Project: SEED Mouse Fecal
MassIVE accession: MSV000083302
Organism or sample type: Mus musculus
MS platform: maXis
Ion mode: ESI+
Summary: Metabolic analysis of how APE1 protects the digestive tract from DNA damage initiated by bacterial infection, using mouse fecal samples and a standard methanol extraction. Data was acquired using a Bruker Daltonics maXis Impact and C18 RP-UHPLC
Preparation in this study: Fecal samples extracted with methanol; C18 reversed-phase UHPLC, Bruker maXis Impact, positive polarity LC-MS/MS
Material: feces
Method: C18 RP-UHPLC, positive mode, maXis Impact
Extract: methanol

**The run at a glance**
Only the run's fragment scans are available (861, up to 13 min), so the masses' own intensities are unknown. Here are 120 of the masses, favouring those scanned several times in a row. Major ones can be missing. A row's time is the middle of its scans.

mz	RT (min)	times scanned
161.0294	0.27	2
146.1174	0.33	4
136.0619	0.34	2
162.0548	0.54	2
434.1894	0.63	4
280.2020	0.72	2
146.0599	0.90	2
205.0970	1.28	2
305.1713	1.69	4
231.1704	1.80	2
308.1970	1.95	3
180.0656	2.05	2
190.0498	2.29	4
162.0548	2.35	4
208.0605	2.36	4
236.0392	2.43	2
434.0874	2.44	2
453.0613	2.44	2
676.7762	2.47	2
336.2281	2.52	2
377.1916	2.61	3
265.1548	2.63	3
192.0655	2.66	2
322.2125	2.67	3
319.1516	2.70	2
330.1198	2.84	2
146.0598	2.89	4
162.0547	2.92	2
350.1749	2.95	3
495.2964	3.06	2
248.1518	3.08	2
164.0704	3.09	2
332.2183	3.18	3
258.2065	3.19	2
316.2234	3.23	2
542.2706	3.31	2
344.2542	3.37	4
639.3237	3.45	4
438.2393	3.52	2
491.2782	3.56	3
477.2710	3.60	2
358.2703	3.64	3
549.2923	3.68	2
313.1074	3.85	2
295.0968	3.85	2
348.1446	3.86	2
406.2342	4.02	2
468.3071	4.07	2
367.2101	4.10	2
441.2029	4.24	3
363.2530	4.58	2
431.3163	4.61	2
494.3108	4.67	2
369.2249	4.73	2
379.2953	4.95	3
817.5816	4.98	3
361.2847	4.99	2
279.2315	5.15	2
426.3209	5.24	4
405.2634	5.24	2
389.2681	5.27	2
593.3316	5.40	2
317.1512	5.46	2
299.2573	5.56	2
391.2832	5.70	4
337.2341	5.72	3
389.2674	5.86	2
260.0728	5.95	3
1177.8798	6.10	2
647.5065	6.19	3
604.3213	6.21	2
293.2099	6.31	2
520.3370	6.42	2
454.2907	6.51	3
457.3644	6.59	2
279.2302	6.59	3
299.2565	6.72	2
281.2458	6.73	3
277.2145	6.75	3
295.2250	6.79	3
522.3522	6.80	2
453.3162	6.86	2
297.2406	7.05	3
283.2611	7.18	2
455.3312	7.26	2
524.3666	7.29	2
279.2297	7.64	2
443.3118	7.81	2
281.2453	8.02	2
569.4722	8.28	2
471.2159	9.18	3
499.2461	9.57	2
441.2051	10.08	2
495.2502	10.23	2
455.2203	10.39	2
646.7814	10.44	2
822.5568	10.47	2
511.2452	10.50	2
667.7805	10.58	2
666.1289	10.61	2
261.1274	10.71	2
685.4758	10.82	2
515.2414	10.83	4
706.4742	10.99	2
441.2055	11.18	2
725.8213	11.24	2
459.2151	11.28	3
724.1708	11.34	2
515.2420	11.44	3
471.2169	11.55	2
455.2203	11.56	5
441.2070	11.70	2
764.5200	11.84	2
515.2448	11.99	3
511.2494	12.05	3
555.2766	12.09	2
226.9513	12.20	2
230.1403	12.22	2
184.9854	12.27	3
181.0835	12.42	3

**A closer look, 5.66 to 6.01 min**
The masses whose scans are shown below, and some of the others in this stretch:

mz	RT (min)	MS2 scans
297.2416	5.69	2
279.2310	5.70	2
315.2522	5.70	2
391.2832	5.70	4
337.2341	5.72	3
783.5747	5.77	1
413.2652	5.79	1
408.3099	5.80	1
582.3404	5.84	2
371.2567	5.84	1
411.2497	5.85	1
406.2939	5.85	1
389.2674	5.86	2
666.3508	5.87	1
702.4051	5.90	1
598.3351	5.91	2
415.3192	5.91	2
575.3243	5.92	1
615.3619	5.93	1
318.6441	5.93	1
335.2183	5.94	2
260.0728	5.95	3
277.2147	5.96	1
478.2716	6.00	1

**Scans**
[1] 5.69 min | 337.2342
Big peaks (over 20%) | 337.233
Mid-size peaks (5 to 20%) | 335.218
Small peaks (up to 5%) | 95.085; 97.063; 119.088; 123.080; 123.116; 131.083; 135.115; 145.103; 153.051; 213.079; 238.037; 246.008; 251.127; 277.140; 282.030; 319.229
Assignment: Tentative composition C18H34NaO4+. A better scan would help confirm this.

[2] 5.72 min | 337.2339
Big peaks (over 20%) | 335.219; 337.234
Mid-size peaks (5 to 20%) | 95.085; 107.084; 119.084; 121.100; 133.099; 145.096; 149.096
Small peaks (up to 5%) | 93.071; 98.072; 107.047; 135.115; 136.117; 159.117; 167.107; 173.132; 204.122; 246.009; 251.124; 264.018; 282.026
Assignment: Tentative composition C20H33O4+. A better scan would help confirm this. Confidence 0.78.
Fragment ions: 93.071 C7H9+; 95.085 C7H11+; 107.084 C8H11+; 119.084 C9H11+; 121.100 C9H13+; 133.099 C10H13+; 135.115 C10H15+; 149.096 C10H13O+; 159.117 C12H15+; 167.107 C10H15O2+; 173.132 C13H17+; 251.124 C14H19O4+ (loss of C6H14); 337.234 C20H33O4+ precursor

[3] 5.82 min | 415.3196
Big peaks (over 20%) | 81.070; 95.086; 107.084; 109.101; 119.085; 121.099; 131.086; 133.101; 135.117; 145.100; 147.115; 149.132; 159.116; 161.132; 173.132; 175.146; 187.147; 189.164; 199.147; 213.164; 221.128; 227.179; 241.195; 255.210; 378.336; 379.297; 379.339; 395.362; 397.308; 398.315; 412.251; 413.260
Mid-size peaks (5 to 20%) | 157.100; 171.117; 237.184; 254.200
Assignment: Likely trihydroxycholestanoic acid, CC(CCCC(C)C1CCC2C3C(O)CC4CC(O)CCC4(C)C3CC(O)C12C)C(=O)O or a close isomer (C27H46O5, [M+H-2H2O]+). Confidence 0.80. Likely class: Steroids and steroid derivatives.
Structure candidates for C27H46O5 [M+H-2H2O]+, most likely first: 0.20 trihydroxycholestanoic acid, CC(CCCC(C)C1CCC2C3C(O)CC4CC(O)CCC4(C)C3CC(O)C12C)C(=O)O; 0.06 CC(CCCC(C)C1CC(O)C2C3C(O)CC4CC(O)CCC4(C)C3CCC12C)C(=O)O; 0.04 CCC1C(O)C2C(CC(O)C3(C)C(C(C)CC(C)C(=O)O)CCC23)C2(C)CCC(O)CC12; 0.70 not listed
Fragment ions: 81.070 C6H9+; 95.086 C7H11+; 107.084 C8H11+; 109.101 C8H13+; 119.085 C9H11+; 121.099 C9H13+; 131.086 C10H11+; 133.101 C10H13+; 135.117 C10H15+; 145.100 C11H13+; 147.115 C11H15+; 149.132 C11H17+; 157.100 C12H13+; 159.116 C12H15+; 161.132 C12H17+; 171.117 C13H15+; 173.132 C13H17+; 175.146 C13H19+; 187.147 C14H19+; 189.164 C14H21+; 199.147 C15H19+; 213.164 C16H21+; 227.179 C17H23+; 237.184 C15H25O2+; 241.195 C18H25+; 255.210 C19H27+; 379.297 C27H39O+ (loss of 2 H2O); 397.308 C27H41O2+ (loss of H2O)

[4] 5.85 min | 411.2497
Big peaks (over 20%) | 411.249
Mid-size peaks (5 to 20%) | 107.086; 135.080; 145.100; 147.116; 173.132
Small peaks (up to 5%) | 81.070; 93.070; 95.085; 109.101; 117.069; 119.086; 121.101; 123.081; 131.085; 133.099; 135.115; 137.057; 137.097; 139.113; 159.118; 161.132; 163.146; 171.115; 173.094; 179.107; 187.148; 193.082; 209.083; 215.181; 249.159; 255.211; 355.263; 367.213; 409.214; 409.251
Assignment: Tentative composition C24H36NaO4+. A better scan would help confirm this. Confidence 0.77.
Fragment ions: 81.070 C6H9+; 93.070 C7H9+; 95.085 C7H11+; 107.086 C8H11+; 109.101 C8H13+; 117.069 C9H9+; 119.086 C9H11+; 121.101 C9H13+; 123.081 C8H11O+; 131.085 C10H11+; 135.080 C9H11O+; 137.057 C6H10NaO2+; 137.097 C9H13O+; 139.113 C9H15O+; 147.116 C11H15+; 159.118 C12H15+; 161.132 C12H17+; 173.132 C13H17+; 179.107 C11H15O2+; 187.148 C14H19+; 193.082 C9H14NaO3+; 215.181 C16H23+; 255.211 C19H27+; 411.249 C24H36NaO4+ precursor

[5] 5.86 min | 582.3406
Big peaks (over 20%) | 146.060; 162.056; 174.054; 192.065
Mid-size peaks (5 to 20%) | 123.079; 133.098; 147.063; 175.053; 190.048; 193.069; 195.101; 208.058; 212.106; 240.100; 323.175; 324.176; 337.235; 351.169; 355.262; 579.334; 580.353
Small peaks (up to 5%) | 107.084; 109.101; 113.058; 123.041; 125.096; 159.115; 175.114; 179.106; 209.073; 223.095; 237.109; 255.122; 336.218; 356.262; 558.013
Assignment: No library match. Ranked ion formulas (unconfirmed): C34H48NO7+, score 0.29.

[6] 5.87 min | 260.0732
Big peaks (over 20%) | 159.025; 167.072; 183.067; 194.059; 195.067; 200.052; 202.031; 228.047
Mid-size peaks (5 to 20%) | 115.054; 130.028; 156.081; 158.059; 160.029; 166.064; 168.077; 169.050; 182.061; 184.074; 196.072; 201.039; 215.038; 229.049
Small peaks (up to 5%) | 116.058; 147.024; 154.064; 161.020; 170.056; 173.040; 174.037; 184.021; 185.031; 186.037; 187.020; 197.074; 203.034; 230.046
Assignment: Tentative composition C14H14NO2S+. Confidence 0.89.
Fragment ions: 115.054 C9H7+; 156.081 C11H10N+; 158.059 C10H8NO+; 159.025 C10H7S+; 166.064 C12H8N+ (loss of C2H6O2S); 174.037 C10H8NS+ (loss of C4H6O2); 184.021 C11H6NS+ (loss of C3H8O2); 186.037 C11H8NS+ (loss of C3H6O2); 187.020 C11H7OS+ (loss of C3H7NO); 194.059 C13H8NO+; 200.052 C12H10NS+ (loss of C2H4O2); 202.031 C11H8NOS+ (loss of C3H6O); 228.047 C13H10NOS+ (loss of CH4O)

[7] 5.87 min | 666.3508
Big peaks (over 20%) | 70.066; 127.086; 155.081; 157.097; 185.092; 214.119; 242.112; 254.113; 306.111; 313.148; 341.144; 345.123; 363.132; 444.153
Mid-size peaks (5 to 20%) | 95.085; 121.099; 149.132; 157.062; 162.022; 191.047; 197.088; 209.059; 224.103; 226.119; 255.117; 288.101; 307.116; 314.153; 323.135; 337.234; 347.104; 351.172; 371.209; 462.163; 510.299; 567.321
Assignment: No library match. No confident formula. Fragments with one fitting formula: 70.066 C4H8N+. Often a marker: 70.066 (proline immonium); isomers are possible.

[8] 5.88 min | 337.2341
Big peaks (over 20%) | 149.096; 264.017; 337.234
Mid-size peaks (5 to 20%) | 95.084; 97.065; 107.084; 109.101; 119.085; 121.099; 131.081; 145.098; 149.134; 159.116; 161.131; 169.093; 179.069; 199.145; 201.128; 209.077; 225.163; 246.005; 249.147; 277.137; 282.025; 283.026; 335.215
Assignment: Tentative composition C20H33O4+. A better scan would help confirm this.

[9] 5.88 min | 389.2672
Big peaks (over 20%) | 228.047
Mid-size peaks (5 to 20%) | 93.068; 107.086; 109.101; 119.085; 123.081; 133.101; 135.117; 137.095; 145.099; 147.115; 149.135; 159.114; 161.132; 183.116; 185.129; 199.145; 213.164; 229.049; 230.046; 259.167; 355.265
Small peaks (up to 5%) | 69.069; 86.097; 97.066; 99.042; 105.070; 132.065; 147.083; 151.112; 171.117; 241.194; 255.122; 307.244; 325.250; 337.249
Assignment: Tentative composition C24H37O4+. A better scan would help confirm this. Some main peaks are unassigned, so the spectrum may be mixed.

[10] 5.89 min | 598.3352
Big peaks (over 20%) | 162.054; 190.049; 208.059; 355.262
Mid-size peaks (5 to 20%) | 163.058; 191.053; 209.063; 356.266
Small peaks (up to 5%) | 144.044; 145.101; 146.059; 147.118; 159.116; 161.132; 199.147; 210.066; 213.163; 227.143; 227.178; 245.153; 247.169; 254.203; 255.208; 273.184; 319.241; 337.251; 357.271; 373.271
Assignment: Tentative composition C34H48NO8+. This ion alone may not settle the call. Confidence 0.51.
Fragment ions: 146.059 C9H8NO+; 162.054 C9H8NO2+; 190.049 C10H8NO3+; 208.059 C10H10NO4+; 355.262 C24H35O2+

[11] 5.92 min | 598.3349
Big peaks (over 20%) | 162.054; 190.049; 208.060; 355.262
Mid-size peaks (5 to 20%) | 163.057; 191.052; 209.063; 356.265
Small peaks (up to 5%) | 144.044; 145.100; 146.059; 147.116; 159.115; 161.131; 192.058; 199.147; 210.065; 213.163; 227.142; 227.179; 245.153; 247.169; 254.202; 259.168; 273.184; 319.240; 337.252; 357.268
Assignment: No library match. Ranked ion formulas (unconfirmed): C34H48NO8+, score 0.19.

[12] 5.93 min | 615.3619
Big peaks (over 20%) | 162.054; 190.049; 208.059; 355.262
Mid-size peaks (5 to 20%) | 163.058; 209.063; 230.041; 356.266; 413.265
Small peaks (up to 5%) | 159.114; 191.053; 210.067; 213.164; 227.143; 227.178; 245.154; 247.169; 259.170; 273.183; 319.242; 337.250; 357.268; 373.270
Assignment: Tentative composition C34H51N2O8+. Confidence 0.65.
Fragment ions: 162.054 C9H8NO2+; 190.049 C10H8NO3+; 208.059 C10H10NO4+; 355.262 C24H35O2+

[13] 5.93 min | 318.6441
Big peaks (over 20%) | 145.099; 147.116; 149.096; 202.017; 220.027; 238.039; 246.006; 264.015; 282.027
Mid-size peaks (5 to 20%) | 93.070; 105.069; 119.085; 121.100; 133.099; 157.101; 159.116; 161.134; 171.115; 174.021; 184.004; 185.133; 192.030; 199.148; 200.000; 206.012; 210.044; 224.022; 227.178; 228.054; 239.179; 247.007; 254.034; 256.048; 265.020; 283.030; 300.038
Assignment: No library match. No confident formula.

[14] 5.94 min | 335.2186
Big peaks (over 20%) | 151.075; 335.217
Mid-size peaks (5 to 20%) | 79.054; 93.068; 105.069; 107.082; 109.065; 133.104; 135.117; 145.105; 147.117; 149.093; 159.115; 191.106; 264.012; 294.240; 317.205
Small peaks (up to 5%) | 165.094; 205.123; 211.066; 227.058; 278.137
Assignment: Tentative composition C20H31O4+. A better scan would help confirm this. Confidence 0.88.
Fragment ions: 79.054 C6H7+; 93.068 C7H9+; 105.069 C8H9+; 109.065 C7H9O+; 135.117 C10H15+; 147.117 C11H15+; 151.075 C9H11O2+; 159.115 C12H15+; 191.106 C12H15O2+; 205.123 C13H17O2+; 335.217 C20H31O4+ precursor

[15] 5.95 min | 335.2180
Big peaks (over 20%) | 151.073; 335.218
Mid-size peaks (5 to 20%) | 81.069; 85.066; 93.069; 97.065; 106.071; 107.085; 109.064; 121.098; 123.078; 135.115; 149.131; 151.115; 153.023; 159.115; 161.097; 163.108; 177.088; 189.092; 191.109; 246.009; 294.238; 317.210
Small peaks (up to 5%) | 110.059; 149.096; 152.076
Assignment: Tentative composition C20H31O4+. A better scan would help confirm this. Confidence 0.84.
Fragment ions: 81.069 C6H9+; 85.066 C5H9O+; 93.069 C7H9+; 97.065 C6H9O+; 107.085 C8H11+; 109.064 C7H9O+; 135.115 C10H15+; 149.096 C10H13O+; 149.131 C11H17+; 151.073 C9H11O2+; 159.115 C12H15+; 161.097 C11H13O+; 177.088 C11H13O2+; 189.092 C12H13O2+; 317.210 C20H29O3+ (loss of H2O); 335.218 C20H31O4+ precursor

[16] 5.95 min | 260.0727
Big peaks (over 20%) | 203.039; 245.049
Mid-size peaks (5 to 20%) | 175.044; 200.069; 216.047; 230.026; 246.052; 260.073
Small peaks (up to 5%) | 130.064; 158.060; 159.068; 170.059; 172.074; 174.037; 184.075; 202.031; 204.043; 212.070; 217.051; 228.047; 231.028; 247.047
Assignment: C14H14NO2S+; most likely C14H13NO2S as [M+H]+. No structure assigned. Confidence 0.88.
Fragment ions: 200.069 C12H10NO2+ (loss of C2H4S); 212.070 C13H10NO2+ (loss of CH4S); 216.047 C12H10NOS+ (loss of C2H4O); 228.047 C13H10NOS+ (loss of CH4O); 230.026 C12H8NO2S+ (loss of C2H6); 260.073 C14H14NO2S+ precursor

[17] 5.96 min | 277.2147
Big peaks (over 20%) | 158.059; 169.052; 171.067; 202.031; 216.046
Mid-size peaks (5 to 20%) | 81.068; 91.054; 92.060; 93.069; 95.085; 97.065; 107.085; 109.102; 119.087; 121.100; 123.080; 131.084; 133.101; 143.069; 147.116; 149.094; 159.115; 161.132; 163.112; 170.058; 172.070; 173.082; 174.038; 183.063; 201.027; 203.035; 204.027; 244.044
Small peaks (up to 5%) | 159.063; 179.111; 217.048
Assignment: Ion formula C18H29O2+; adduct and structure open. A better scan would help confirm this. Some main peaks are unassigned, so the spectrum may be mixed.

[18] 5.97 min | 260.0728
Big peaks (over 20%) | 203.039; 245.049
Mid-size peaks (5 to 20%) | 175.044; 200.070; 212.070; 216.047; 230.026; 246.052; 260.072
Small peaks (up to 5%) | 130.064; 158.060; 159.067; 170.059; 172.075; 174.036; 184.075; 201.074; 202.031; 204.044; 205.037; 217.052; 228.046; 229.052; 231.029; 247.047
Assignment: C14H14NO2S+; most likely C14H13NO2S as [M+H]+. No structure assigned. Confidence 0.88.
Fragment ions: 200.070 C12H10NO2+ (loss of C2H4S); 212.070 C13H10NO2+ (loss of CH4S); 216.047 C12H10NOS+ (loss of C2H4O); 228.046 C13H10NOS+ (loss of CH4O); 230.026 C12H8NO2S+ (loss of C2H6); 260.072 C14H14NO2S+ precursor

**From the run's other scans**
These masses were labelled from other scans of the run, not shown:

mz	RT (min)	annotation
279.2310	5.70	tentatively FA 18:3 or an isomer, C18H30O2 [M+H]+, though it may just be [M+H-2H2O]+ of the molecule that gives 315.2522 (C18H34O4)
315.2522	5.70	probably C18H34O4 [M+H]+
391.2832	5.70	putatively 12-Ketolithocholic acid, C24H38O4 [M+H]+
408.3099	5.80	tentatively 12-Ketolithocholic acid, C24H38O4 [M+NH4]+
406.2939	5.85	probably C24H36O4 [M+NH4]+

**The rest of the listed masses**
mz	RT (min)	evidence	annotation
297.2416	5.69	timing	probably [M+H-H2O]+ of the molecule that gives 315.2522 (C18H34O4)
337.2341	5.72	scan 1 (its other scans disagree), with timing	probably [M+Na]+ of the molecule that gives 315.2522 (C18H34O4)
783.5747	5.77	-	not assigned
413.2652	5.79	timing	probably [M+Na]+ of the molecule that gives 408.3099 (tentatively 12-Ketolithocholic acid)
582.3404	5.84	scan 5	not assigned
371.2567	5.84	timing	probably [M+H-H2O]+ of the molecule that gives 406.2939 (C24H36O4)
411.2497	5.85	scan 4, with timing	probably [M+Na]+ of the molecule that gives 406.2939 (C24H36O4)
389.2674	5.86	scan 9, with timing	probably [M+H]+ of the molecule that gives 406.2939 (C24H36O4)
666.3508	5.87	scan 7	not assigned
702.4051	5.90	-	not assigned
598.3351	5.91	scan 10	tentatively C34H48NO8+
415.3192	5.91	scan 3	likely trihydroxycholestanoic acid or an isomer, C27H46O5 [M+H-2H2O]+
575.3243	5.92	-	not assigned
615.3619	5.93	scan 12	tentatively C34H51N2O8+
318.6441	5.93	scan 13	not assigned
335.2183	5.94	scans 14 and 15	tentatively C20H31O4+
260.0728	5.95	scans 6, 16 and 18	probably C14H13NO2S [M+H]+
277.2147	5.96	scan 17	probably C18H29O2+ (the spectrum may be mixed)
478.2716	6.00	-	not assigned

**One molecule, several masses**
- At 5.70 min, 3 masses probably come from one molecule, C18H34O4: 315.2522 [M+H]+, 337.2341 [M+Na]+ and 297.2416 [M+H-H2O]+.
- At 5.80 min, 2 masses probably come from one molecule, tentatively 12-Ketolithocholic acid (C24H38O4): 408.3099 [M+NH4]+ and 413.2652 [M+Na]+.
- At 5.85 min, 4 masses probably come from one molecule, C24H36O4: 406.2939 [M+NH4]+, 389.2674 [M+H]+, 411.2497 [M+Na]+ and 371.2567 [M+H-H2O]+.